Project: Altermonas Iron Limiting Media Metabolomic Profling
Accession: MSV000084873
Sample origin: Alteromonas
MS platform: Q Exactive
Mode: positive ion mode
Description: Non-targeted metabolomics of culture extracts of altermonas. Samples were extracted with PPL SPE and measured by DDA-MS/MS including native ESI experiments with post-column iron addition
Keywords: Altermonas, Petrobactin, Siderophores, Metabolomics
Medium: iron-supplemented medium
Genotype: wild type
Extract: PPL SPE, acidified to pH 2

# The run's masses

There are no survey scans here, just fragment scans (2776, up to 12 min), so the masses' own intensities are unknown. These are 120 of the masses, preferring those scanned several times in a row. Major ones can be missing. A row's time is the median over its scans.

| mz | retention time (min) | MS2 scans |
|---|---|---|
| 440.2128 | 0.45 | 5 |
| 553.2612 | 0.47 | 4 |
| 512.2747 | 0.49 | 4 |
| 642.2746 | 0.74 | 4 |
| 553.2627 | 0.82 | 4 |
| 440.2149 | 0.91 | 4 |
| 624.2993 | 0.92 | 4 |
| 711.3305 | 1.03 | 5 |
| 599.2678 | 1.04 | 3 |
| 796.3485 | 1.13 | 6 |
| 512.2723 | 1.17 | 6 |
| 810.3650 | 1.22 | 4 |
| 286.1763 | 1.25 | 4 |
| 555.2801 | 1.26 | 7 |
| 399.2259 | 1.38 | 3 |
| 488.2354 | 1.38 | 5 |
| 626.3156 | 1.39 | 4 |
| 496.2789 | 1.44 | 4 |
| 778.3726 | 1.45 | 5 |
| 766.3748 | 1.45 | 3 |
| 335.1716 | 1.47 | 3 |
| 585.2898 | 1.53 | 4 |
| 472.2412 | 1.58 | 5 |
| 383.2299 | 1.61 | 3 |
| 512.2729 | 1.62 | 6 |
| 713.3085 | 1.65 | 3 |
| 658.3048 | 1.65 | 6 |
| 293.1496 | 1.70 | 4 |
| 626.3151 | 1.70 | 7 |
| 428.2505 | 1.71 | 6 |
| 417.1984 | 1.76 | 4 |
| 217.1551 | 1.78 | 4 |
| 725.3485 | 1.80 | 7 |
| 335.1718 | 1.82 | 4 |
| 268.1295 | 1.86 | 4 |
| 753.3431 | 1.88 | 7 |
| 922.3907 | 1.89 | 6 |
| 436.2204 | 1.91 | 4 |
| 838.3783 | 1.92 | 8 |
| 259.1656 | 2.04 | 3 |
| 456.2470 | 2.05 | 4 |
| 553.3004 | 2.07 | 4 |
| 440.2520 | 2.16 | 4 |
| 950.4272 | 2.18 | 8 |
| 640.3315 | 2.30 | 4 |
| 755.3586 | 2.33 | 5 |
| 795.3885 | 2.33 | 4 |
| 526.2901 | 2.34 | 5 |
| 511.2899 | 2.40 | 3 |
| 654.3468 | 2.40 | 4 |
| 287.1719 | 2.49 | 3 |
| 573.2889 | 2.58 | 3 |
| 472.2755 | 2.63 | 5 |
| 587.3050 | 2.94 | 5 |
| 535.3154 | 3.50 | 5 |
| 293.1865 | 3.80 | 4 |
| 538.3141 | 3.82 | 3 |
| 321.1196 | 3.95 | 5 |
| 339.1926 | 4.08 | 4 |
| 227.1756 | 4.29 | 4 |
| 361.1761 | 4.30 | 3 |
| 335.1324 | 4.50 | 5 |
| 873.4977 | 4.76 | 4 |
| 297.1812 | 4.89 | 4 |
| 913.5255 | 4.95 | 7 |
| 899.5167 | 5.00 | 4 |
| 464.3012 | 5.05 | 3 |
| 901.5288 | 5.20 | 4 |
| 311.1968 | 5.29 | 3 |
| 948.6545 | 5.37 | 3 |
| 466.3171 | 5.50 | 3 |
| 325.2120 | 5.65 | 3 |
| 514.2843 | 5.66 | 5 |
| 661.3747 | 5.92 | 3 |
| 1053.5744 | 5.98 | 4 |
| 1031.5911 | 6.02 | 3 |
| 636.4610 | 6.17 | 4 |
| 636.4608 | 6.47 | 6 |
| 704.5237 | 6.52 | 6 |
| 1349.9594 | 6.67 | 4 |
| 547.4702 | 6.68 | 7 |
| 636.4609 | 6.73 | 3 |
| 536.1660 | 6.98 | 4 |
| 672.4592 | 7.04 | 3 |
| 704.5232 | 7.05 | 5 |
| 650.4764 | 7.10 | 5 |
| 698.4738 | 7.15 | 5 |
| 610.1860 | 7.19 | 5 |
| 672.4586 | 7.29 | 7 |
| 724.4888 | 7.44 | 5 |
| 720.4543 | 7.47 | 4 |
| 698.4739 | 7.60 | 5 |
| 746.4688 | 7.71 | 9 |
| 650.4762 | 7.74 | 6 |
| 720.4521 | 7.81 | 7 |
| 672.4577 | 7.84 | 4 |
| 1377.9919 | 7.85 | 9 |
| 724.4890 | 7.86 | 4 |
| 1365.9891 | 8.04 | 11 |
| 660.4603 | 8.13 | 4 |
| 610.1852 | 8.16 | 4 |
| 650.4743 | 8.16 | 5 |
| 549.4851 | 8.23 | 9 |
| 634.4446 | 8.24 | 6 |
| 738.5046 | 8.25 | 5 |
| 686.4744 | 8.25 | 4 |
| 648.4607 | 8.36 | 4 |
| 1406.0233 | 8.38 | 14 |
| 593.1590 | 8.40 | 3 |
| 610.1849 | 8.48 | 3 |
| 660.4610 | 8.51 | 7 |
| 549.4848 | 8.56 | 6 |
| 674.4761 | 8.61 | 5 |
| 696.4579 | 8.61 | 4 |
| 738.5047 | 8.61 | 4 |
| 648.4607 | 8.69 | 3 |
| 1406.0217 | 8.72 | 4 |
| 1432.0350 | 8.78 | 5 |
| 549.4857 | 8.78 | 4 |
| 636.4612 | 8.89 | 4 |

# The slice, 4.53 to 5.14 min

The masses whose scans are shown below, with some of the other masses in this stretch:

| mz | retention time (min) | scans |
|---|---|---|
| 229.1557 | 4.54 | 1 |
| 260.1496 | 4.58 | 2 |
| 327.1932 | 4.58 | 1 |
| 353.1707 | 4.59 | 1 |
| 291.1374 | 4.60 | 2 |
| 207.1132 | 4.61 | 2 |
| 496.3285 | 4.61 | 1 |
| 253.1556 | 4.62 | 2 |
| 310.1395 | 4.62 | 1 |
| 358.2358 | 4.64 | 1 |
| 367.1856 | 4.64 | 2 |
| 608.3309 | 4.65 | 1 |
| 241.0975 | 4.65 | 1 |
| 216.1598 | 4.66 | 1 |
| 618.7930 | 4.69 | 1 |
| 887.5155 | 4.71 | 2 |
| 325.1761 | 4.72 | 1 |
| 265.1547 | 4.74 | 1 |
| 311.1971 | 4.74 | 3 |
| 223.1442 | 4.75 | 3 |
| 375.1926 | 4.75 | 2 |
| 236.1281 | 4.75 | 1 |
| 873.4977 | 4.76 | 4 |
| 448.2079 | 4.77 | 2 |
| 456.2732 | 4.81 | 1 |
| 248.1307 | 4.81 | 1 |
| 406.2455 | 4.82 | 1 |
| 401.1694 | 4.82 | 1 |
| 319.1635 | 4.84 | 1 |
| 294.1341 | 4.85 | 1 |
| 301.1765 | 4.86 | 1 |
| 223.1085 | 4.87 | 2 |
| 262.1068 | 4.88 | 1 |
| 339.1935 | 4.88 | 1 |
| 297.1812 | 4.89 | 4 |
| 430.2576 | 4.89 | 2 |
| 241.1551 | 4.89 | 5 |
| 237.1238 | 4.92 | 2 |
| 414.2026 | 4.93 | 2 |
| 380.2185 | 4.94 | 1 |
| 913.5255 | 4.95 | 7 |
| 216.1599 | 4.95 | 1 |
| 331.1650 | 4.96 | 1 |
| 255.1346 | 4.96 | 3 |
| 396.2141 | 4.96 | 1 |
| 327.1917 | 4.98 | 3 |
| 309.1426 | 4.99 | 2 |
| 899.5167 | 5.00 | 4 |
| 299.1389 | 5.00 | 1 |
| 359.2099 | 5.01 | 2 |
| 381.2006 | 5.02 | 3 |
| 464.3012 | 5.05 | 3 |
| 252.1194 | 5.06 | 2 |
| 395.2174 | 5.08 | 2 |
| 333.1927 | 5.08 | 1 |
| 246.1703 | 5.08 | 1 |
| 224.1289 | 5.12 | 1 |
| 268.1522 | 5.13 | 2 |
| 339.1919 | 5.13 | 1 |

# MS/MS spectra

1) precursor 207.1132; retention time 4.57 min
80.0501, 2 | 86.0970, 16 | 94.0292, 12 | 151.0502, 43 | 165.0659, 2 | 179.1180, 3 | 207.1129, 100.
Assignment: The ion is C11H15N2O2+.
Peak formulas, by exact mass: 207.1129 = precursor; 179.1180 = C10H15N2O+ (CO lost); 165.0659 = C8H9N2O2+ (C3H6 lost); 151.0502 = C7H7N2O2+ (C4H8 lost); 94.0292 = C5H4NO+; 86.0970 = C5H12N+; 80.0501 = C5H6N+

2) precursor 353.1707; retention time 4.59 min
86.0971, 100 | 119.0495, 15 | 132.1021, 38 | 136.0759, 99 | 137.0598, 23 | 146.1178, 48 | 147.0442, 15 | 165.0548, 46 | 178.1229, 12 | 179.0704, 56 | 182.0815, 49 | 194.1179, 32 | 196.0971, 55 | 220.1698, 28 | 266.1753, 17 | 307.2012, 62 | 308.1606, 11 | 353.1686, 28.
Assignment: C17H25N2O6+; most likely C17H24N2O6 as [M+H]+. No structure assigned.
Peak formulas, by exact mass: 353.1686 = precursor; 266.1753 = C15H24NO3+ (C2HNO3 lost); 220.1698 = C14H22NO+; 196.0971 = C10H14NO3+; 194.1179 = C11H16NO2+; 182.0815 = C9H12NO3+; 179.0704 = C10H11O3+; 178.1229 = C11H16NO+; 165.0548 = C9H9O3+; 147.0442 = C9H7O2+; 146.1178 = C7H16NO2+; 137.0598 = C8H9O2+; 136.0759 = C8H10NO+; 132.1021 = C6H14NO2+; 119.0495 = C8H7O+; 86.0971 = C5H12N+

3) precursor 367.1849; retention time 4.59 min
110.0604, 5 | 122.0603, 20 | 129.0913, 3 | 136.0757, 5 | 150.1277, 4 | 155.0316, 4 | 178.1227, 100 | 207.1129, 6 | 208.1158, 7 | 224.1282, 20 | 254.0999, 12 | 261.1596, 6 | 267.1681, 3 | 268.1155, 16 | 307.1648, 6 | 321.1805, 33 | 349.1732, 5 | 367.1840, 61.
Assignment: C16H28N2NaO6+; most likely C16H28N2O6 as [M+Na]+. No structure assigned. This ion alone may not settle the call.
Peak formulas, by exact mass: 367.1840 = precursor; 349.1732 = C16H26N2NaO5+ (H2O lost); 307.1648 = C16H23N2O4+; 268.1155 = C11H19NNaO5+ (C5H9NO lost); 261.1596 = C15H21N2O2+; 254.0999 = C10H17NNaO5+; 224.1282 = C12H18NO3+; 207.1129 = C11H15N2O2+; 178.1227 = C11H16NO+; 150.1277 = C10H16N+; 136.0757 = C8H10NO+; 122.0603 = C7H8NO+; 110.0604 = C6H8NO+

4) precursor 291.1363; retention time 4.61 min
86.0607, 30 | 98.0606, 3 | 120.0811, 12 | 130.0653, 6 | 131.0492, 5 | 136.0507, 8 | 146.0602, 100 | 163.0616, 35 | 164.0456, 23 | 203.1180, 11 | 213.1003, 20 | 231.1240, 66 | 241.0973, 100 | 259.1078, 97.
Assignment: Reads as calcium adduct ion (CaC14H23N2O2+).

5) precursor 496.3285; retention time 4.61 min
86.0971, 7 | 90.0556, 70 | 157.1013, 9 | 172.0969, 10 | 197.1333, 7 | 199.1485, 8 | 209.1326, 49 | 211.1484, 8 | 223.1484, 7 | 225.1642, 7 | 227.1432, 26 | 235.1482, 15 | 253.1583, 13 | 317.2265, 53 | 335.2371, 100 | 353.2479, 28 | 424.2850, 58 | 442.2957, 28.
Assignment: C27H46NO7+; most likely C27H45NO7 as [M+H]+. No structure assigned.
Peak formulas, by exact mass: 442.2957 = C27H40NO4+ (3 H2O lost); 424.2850 = C27H38NO3+; 353.2479 = C24H33O2+; 335.2371 = C24H31O+; 317.2265 = C24H29+; 253.1583 = C18H21O+; 235.1482 = C18H19+; 227.1432 = C16H19O+; 225.1642 = C17H21+; 223.1484 = C17H19+; 211.1484 = C16H19+; 209.1326 = C16H17+; 199.1485 = C15H19+; 197.1333 = C15H17+; 172.0969 = C8H14NO3+; 157.1013 = C12H13+; 90.0556 = C3H8NO2+; 86.0971 = C5H12N+
Structure candidates for C27H45NO7 [M+H]+, most likely first: CC(CCC(=O)NCCC(=O)O)C1CCC2C3C(O)CC4CC(O)CC(O)C4(C)C3CC(O)C12C 15%; CC(NC(=O)CCC(C)C1CCC2C3C(O)CC4CC(O)CC(O)C4(C)C3CC(O)C12C)C(=O)O 10%; not listed 75%

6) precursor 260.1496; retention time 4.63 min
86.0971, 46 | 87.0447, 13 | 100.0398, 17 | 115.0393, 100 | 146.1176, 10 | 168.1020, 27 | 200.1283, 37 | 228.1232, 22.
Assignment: C12H22NO5+; most likely C12H21NO5 as [M+H]+. No structure assigned.
Peak formulas, by exact mass: 228.1232 = C11H18NO4+ (CH4O lost); 200.1283 = C10H18NO3+ (C2H4O2 lost); 168.1020 = C9H14NO2+ (C3H8O3 lost); 146.1176 = C7H16NO2+; 115.0393 = C5H7O3+; 100.0398 = C4H6NO2+; 87.0447 = C4H7O2+; 86.0971 = C5H12N+
Structure candidates for C12H21NO5 [M+H]+, most likely first: CCC(C)C(NC(=O)CCC(=O)OC)C(=O)OC 45%; not listed 55%

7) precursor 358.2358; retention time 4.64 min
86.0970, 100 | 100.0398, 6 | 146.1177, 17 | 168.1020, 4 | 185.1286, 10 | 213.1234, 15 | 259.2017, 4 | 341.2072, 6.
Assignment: Tentative composition C17H32N3O5+.
Peak formulas, by exact mass: 341.2072 = C17H29N2O5+ (NH3 lost); 213.1234 = C10H17N2O3+; 185.1286 = C9H17N2O2+; 168.1020 = C9H14NO2+; 146.1177 = C7H16NO2+; 100.0398 = C4H6NO2+; 86.0970 = C5H12N+

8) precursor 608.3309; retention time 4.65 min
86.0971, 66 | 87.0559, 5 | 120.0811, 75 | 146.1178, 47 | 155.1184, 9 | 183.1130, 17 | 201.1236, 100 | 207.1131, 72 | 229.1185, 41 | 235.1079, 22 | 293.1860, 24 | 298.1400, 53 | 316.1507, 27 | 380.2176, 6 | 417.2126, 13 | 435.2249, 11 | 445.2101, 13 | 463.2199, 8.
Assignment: Tentative composition C29H46N5O9+.
Peak formulas, by exact mass: 463.2199 = C22H31N4O7+; 435.2249 = C21H31N4O6+; 380.2176 = C19H30N3O5+; 316.1507 = C13H22N3O6+; 298.1400 = C13H20N3O5+; 293.1860 = C16H25N2O3+; 235.1079 = C12H15N2O3+; 229.1185 = C10H17N2O4+; 207.1131 = C11H15N2O2+; 201.1236 = C9H17N2O3+; 183.1130 = C9H15N2O2+; 155.1184 = C8H15N2O+; 146.1178 = C7H16NO2+; 120.0811 = C8H10N+; 87.0559 = C3H7N2O+; 86.0971 = C5H12N+

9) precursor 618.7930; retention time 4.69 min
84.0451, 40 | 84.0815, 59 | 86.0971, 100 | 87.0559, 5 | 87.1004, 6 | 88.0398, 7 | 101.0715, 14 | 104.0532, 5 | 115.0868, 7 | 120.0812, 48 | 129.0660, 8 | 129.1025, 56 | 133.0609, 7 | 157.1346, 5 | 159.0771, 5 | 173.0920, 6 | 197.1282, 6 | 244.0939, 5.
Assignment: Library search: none. No formula scored well. By mass alone: 173.0920 C7H13N2O3+, 159.0771 C6H11N2O3+, 129.1025 C6H13N2O+, 129.0660 C5H9N2O2+, 120.0812 C8H10N+, 115.0868 C5H11N2O+, 101.0715 C4H9N2O+, 88.0398 C3H6NO2+, 87.0559 C3H7N2O+, 86.0971 C5H12N+, 84.0815 C5H10N+, 84.0451 C4H6NO+.

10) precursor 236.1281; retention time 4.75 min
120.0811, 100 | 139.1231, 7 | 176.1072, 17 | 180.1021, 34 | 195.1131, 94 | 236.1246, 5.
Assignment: C13H18NO3+; most likely C13H17NO3 as [M+H]+. No structure assigned. Class: Carboxylic acids and derivatives. This scan alone may not settle the call.
Peak formulas, by exact mass: 180.1021 = C10H14NO2+ (C3H4O lost); 176.1072 = C11H14NO+ (C2H4O2 lost); 120.0811 = C8H10N+

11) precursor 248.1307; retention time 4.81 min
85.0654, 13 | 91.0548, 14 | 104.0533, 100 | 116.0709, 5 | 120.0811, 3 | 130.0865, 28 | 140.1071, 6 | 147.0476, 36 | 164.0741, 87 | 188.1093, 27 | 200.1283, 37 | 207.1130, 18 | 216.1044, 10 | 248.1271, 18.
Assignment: Level 3: related to the [M+H]+ ion of Met-C5:0, CCCCC(=O)NC(CCSC)C(=O)O, with +CH2 (+14.0157 Da). Formula C11H21NO3S, [M+H]+. Likely change: one more CH2 (methylated form or homolog).
Peak formulas, by exact mass: 200.1283 = C10H18NO3+ (CH4S lost); 164.0741 = C6H14NO2S+ (C5H8O lost); 147.0476 = C6H11O2S+; 140.1071 = C8H14NO+; 130.0865 = C6H12NO2+; 116.0709 = C5H10NO2+; 104.0533 = C4H10NS+; 91.0548 = C7H7+; 85.0654 = C5H9O+

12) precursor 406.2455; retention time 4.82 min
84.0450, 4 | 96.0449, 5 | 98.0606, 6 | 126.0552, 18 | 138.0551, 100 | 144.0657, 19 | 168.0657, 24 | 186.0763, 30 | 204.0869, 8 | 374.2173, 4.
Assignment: C19H36NO8+; most likely C19H35NO8 as [M+H]+. No structure assigned.
Peak formulas, by exact mass: 204.0869 = C8H14NO5+; 186.0763 = C8H12NO4+; 168.0657 = C8H10NO3+; 144.0657 = C6H10NO3+; 138.0551 = C7H8NO2+; 126.0552 = C6H8NO2+; 98.0606 = C5H8NO+; 96.0449 = C5H6NO+

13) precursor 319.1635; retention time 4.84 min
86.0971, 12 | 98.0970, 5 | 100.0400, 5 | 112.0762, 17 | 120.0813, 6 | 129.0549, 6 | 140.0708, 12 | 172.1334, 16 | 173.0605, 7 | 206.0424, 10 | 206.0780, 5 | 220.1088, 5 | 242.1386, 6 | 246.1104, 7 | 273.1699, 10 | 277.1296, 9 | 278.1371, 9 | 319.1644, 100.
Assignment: The ion is C15H24N2NaO4+. This ion alone may not settle the call.
Peak formulas, by exact mass: 319.1644 = precursor; 278.1371 = C13H21NNaO4+ (C2H3N lost); 277.1296 = C13H20NNaO4+•; 246.1104 = C12H17NNaO3+ (C3H7NO lost); 242.1386 = C12H20NO4+ (C3H4NNa lost); 220.1088 = C13H16O3+•; 206.0424 = C8H9NNaO4+; 173.0605 = C11H9O2+; 172.1334 = C9H18NO2+; 140.0708 = C7H10NO2+; 129.0549 = C6H9O3+; 120.0813 = C8H10N+; 112.0762 = C6H10NO+; 100.0400 = C4H6NO2+; 98.0970 = C6H12N+; 86.0971 = C5H12N+

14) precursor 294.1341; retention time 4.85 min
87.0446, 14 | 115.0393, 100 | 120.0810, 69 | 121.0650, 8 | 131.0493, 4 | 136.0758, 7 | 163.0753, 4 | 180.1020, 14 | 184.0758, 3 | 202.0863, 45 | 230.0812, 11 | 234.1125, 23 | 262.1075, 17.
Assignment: The ion is C15H20NO5+.
Peak formulas, by exact mass: 262.1075 = C14H16NO4+ (CH4O lost); 234.1125 = C13H16NO3+ (C2H4O2 lost); 230.0812 = C13H12NO3+; 202.0863 = C12H12NO2+ (C3H8O3 lost); 180.1020 = C10H14NO2+; 136.0758 = C8H10NO+; 121.0650 = C8H9O+; 120.0810 = C8H10N+; 115.0393 = C5H7O3+; 87.0446 = C4H7O2+

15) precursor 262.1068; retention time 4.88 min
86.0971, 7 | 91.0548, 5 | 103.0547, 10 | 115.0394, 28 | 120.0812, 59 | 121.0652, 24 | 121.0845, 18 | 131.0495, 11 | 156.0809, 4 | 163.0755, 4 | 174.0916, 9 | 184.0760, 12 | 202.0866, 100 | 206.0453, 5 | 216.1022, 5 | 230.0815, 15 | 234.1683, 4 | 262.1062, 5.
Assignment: The ion is C14H16NO4+.
Peak formulas, by exact mass: 262.1062 = precursor; 230.0815 = C13H12NO3+ (CH4O lost); 216.1022 = C13H14NO2+ (CH2O2 lost); 206.0453 = C10H8NO4+ (C4H8 lost); 202.0866 = C12H12NO2+ (C2H4O2 lost); 184.0760 = C12H10NO+ (C2H6O3 lost); 174.0916 = C11H12NO+ (C3H4O3 lost); 163.0755 = C10H11O2+ (C4H5NO2 lost); 156.0809 = C11H10N+; 131.0495 = C9H7O+; 121.0652 = C8H9O+; 120.0812 = C8H10N+; 115.0394 = C5H7O3+; 103.0547 = C8H7+; 91.0548 = C7H7+

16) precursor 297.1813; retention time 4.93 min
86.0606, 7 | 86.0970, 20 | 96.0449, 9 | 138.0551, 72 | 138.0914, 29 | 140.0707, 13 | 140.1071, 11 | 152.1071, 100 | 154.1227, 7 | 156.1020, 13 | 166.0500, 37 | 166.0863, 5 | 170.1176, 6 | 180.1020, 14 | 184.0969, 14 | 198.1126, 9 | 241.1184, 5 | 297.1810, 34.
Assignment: Tentative composition C15H25N2O4+.
Peak formulas, by exact mass: 297.1810 = precursor; 241.1184 = C11H17N2O4+ (C4H8 lost); 198.1126 = C10H16NO3+ (C5H9NO lost); 184.0969 = C9H14NO3+; 180.1020 = C10H14NO2+; 170.1176 = C9H16NO2+; 166.0863 = C9H12NO2+; 166.0500 = C8H8NO3+; 156.1020 = C8H14NO2+; 154.1227 = C9H16NO+; 152.1071 = C9H14NO+; 140.1071 = C8H14NO+; 140.0707 = C7H10NO2+; 138.0914 = C8H12NO+; 138.0551 = C7H8NO2+; 96.0449 = C5H6NO+; 86.0970 = C5H12N+; 86.0606 = C4H8NO+

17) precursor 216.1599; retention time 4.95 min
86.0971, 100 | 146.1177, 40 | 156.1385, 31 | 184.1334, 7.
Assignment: C11H22NO3+; most likely C11H21NO3 as [M+H]+. No structure assigned.
Peak formulas, by exact mass: 184.1334 = C10H18NO2+ (CH4O lost); 156.1385 = C9H18NO+ (C2H4O2 lost); 146.1177 = C7H16NO2+ (C4H6O lost); 86.0971 = C5H12N+

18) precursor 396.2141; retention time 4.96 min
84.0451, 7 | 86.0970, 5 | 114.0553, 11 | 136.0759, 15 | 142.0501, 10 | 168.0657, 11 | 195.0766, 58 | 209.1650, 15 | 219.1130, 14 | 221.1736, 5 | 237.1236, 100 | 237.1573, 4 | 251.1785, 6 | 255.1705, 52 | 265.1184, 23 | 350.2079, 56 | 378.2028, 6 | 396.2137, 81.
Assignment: C19H30N3O6+; most likely C19H29N3O6 as [M+H]+. No structure assigned.
Peak formulas, by exact mass: 396.2137 = precursor; 378.2028 = C19H28N3O5+ (H2O lost); 350.2079 = C18H28N3O4+ (CH2O2 lost); 265.1184 = C13H17N2O4+; 255.1705 = C13H23N2O3+; 237.1236 = C12H17N2O3+; 219.1130 = C12H15N2O2+; 209.1650 = C12H21N2O+; 195.0766 = C9H11N2O3+; 168.0657 = C8H10NO3+; 142.0501 = C6H8NO3+; 136.0759 = C8H10NO+; 114.0553 = C5H8NO2+; 86.0970 = C5H12N+; 84.0451 = C4H6NO+

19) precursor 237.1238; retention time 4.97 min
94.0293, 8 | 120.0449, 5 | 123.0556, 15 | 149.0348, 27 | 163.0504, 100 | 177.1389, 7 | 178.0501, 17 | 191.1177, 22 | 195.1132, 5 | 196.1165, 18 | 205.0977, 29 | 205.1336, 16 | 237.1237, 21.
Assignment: The ion is C12H17N2O3+.
Peak formulas, by exact mass: 237.1237 = precursor; 205.0977 = C11H13N2O2+ (CH4O lost); 195.1132 = C10H15N2O2+ (C2H2O lost); 191.1177 = C11H15N2O+ (CH2O2 lost); 178.0501 = C9H8NO3+ (C3H9N lost); 163.0504 = C8H7N2O2+ (C4H10O lost); 149.0348 = C7H5N2O2+ (C5H12O lost); 123.0556 = C6H7N2O+; 120.0449 = C7H6NO+; 94.0293 = C5H4NO+

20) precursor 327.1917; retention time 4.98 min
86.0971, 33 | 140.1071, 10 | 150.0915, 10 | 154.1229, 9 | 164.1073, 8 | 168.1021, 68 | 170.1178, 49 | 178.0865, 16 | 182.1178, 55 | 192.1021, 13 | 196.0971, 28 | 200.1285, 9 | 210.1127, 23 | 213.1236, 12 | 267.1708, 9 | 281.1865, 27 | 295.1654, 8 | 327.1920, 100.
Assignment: C16H27N2O5+; most likely C16H26N2O5 as [M+H]+. No structure assigned.
Peak formulas, by exact mass: 327.1920 = precursor; 295.1654 = C15H23N2O4+ (CH4O lost); 281.1865 = C15H25N2O3+ (CH2O2 lost); 267.1708 = C14H23N2O3+ (C2H4O2 lost); 213.1236 = C10H17N2O3+; 210.1127 = C11H16NO3+; 200.1285 = C10H18NO3+; 196.0971 = C10H14NO3+; 192.1021 = C11H14NO2+; 182.1178 = C10H16NO2+; 178.0865 = C10H12NO2+; 170.1178 = C9H16NO2+; 168.1021 = C9H14NO2+; 164.1073 = C10H14NO+; 154.1229 = C9H16NO+; 150.0915 = C9H12NO+; 140.1071 = C8H14NO+; 86.0971 = C5H12N+

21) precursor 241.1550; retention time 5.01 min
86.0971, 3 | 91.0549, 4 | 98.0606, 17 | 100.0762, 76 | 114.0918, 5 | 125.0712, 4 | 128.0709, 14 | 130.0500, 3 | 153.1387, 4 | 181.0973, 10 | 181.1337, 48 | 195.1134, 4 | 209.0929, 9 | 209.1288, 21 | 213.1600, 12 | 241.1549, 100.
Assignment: C12H21N2O3+; most likely C12H20N2O3 as [M+H]+. No structure assigned.
Peak formulas, by exact mass: 241.1549 = precursor; 213.1600 = C11H21N2O2+ (CO lost); 209.1288 = C11H17N2O2+ (CH4O lost); 195.1134 = C10H15N2O2+ (C2H6O lost); 181.1337 = C10H17N2O+ (C2H4O2 lost); 181.0973 = C9H13N2O2+ (C3H8O lost); 153.1387 = C9H17N2+ (C3H4O3 lost); 130.0500 = C5H8NO3+; 128.0709 = C6H10NO2+; 125.0712 = C6H9N2O+; 114.0918 = C6H12NO+; 100.0762 = C5H10NO+; 98.0606 = C5H8NO+; 91.0549 = C7H7+; 86.0971 = C5H12N+
Structure candidates for C12H20N2O3 [M+H]+, most likely first: Gallaecimonamide B, COC12CCCN1C(=O)C(CC(C)C)NC2=O 21%; Methylcordysinin A, COC1CCC2C(=O)NC(CC(C)C)C(=O)N12 13%; not listed 66%

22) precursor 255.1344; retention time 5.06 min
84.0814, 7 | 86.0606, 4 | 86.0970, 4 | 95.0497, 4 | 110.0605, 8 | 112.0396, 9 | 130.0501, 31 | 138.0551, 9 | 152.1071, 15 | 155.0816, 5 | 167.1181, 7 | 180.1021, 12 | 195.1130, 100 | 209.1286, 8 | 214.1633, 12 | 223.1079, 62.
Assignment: Tentative composition C12H19N2O4+.
Peak formulas, by exact mass: 223.1079 = C11H15N2O3+ (CH4O lost); 209.1286 = C11H17N2O2+ (CH2O2 lost); 195.1130 = C10H15N2O2+ (C2H4O2 lost); 180.1021 = C10H14NO2+ (C2H5NO2 lost); 167.1181 = C9H15N2O+ (C3H4O3 lost); 155.0816 = C7H11N2O2+; 152.1071 = C9H14NO+; 138.0551 = C7H8NO2+; 130.0501 = C5H8NO3+; 112.0396 = C5H6NO2+; 110.0605 = C6H8NO+; 95.0497 = C6H7O+; 86.0606 = C4H8NO+; 84.0814 = C5H10N+

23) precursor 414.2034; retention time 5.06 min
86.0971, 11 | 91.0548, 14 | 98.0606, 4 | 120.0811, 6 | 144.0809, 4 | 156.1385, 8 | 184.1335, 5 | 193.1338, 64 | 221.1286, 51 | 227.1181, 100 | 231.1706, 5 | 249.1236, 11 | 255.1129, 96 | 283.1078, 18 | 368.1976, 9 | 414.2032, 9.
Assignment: C22H28N3O5+; most likely C22H27N3O5 as [M+H]+. No structure assigned.
Peak formulas, by exact mass: 414.2032 = precursor; 368.1976 = C21H26N3O3+ (CH2O2 lost); 283.1078 = C16H15N2O3+; 255.1129 = C15H15N2O2+; 249.1236 = C13H17N2O3+; 227.1181 = C14H15N2O+; 221.1286 = C12H17N2O2+; 193.1338 = C11H17N2O+; 184.1335 = C10H18NO2+; 156.1385 = C9H18NO+; 120.0811 = C8H10N+; 91.0548 = C7H7+; 86.0971 = C5H12N+

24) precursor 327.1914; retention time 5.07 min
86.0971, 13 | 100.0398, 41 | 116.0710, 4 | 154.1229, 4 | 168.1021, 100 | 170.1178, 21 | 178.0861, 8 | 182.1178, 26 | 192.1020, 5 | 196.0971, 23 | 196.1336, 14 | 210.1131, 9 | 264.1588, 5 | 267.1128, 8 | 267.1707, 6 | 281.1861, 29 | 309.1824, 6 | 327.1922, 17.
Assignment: C16H27N2O5+; most likely C16H26N2O5 as [M+H]+. No structure assigned.
Peak formulas, by exact mass: 327.1922 = precursor; 309.1824 = C16H25N2O4+ (H2O lost); 281.1861 = C15H25N2O3+ (CH2O2 lost); 267.1707 = C14H23N2O3+ (C2H4O2 lost); 264.1588 = C15H22NO3+ (CH5NO2 lost); 210.1131 = C11H16NO3+; 196.1336 = C11H18NO2+; 196.0971 = C10H14NO3+; 192.1020 = C11H14NO2+; 182.1178 = C10H16NO2+; 178.0861 = C10H12NO2+; 170.1178 = C9H16NO2+; 168.1021 = C9H14NO2+; 154.1229 = C9H16NO+; 116.0710 = C5H10NO2+; 100.0398 = C4H6NO2+; 86.0971 = C5H12N+

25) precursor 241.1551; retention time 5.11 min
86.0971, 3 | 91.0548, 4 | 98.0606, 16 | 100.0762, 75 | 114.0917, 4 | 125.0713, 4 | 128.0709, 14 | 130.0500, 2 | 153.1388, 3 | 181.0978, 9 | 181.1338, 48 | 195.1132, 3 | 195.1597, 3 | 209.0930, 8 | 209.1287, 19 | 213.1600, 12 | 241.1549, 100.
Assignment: C12H21N2O3+; most likely C12H20N2O3 as [M+H]+. No structure assigned. Class: Carboxylic acids and derivatives.
Peak formulas, by exact mass: 241.1549 = precursor; 213.1600 = C11H21N2O2+ (CO lost); 209.1287 = C11H17N2O2+ (CH4O lost); 195.1132 = C10H15N2O2+ (C2H6O lost); 181.1338 = C10H17N2O+ (C2H4O2 lost); 181.0978 = C9H13N2O2+ (C3H8O lost); 153.1388 = C9H17N2+ (C3H4O3 lost); 128.0709 = C6H10NO2+; 125.0713 = C6H9N2O+; 114.0917 = C6H12NO+; 100.0762 = C5H10NO+; 98.0606 = C5H8NO+; 91.0548 = C7H7+; 86.0971 = C5H12N+
Structure candidates for C12H20N2O3 [M+H]+, most likely first: Gallaecimonamide B, COC12CCCN1C(=O)C(CC(C)C)NC2=O 21%; Methylcordysinin A, COC1CCC2C(=O)NC(CC(C)C)C(=O)N12 13%; not listed 66%

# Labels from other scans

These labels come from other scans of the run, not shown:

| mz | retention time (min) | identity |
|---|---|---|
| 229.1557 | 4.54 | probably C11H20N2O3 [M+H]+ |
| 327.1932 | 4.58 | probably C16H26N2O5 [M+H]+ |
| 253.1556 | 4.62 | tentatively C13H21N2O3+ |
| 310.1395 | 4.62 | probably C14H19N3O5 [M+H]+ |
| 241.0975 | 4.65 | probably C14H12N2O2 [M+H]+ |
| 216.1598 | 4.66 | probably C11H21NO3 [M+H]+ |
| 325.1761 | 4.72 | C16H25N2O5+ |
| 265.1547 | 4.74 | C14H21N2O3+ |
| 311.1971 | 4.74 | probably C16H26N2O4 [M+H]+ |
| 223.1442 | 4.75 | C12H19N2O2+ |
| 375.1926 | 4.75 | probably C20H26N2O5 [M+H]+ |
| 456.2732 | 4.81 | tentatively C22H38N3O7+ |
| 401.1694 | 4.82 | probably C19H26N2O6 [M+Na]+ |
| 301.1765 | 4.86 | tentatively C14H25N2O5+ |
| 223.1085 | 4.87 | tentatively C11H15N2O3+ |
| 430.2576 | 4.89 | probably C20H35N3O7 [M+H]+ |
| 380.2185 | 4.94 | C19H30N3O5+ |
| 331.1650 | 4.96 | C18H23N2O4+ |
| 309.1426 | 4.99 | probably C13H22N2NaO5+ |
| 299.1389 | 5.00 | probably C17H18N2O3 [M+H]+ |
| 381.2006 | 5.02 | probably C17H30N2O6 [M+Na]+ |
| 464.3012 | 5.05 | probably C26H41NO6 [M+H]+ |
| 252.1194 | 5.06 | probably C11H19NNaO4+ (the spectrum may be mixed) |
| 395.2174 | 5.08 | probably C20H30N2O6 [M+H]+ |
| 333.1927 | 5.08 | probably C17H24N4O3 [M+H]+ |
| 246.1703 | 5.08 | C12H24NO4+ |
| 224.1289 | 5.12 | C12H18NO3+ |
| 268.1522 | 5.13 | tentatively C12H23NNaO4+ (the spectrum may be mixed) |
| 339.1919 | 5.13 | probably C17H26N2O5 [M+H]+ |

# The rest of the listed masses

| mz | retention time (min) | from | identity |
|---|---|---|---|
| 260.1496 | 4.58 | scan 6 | probably C12H21NO5 [M+H]+ |
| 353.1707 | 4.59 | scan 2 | probably C17H24N2O6 [M+H]+ |
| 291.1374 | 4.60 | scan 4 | probably a calcium adduct ion |
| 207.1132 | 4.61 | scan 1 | C11H15N2O2+ |
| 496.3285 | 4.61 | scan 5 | probably C27H45NO7 [M+H]+ |
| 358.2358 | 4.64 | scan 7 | tentatively C17H32N3O5+ |
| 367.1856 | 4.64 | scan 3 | probably C16H28N2O6 [M+Na]+ |
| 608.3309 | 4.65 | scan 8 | tentatively C29H46N5O9+ |
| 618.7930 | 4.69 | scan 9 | unlabelled |
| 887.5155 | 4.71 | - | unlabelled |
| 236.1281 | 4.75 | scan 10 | probably C13H17NO3 [M+H]+ |
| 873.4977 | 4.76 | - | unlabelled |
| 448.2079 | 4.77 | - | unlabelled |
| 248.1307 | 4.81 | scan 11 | probably C11H21NO3S [M+H]+ |
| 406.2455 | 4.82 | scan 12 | probably C19H35NO8 [M+H]+ |
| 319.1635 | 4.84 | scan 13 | probably C15H24N2NaO4+ |
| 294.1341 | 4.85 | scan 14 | C15H20NO5+ |
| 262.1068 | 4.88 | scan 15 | C14H16NO4+ |
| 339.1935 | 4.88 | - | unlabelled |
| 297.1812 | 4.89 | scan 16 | tentatively C15H25N2O4+ |
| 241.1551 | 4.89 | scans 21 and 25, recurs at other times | probably C12H20N2O3 [M+H]+ (perhaps background, or a peak's tail) |
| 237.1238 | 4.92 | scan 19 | C12H17N2O3+ |
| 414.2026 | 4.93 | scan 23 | probably C22H27N3O5 [M+H]+ |
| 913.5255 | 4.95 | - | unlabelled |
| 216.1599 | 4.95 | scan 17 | probably C11H21NO3 [M+H]+ |
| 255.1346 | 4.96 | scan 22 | tentatively C12H19N2O4+ |
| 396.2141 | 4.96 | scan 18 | probably C19H29N3O6 [M+H]+ |
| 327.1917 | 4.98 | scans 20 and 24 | probably C16H26N2O5 [M+H]+ |
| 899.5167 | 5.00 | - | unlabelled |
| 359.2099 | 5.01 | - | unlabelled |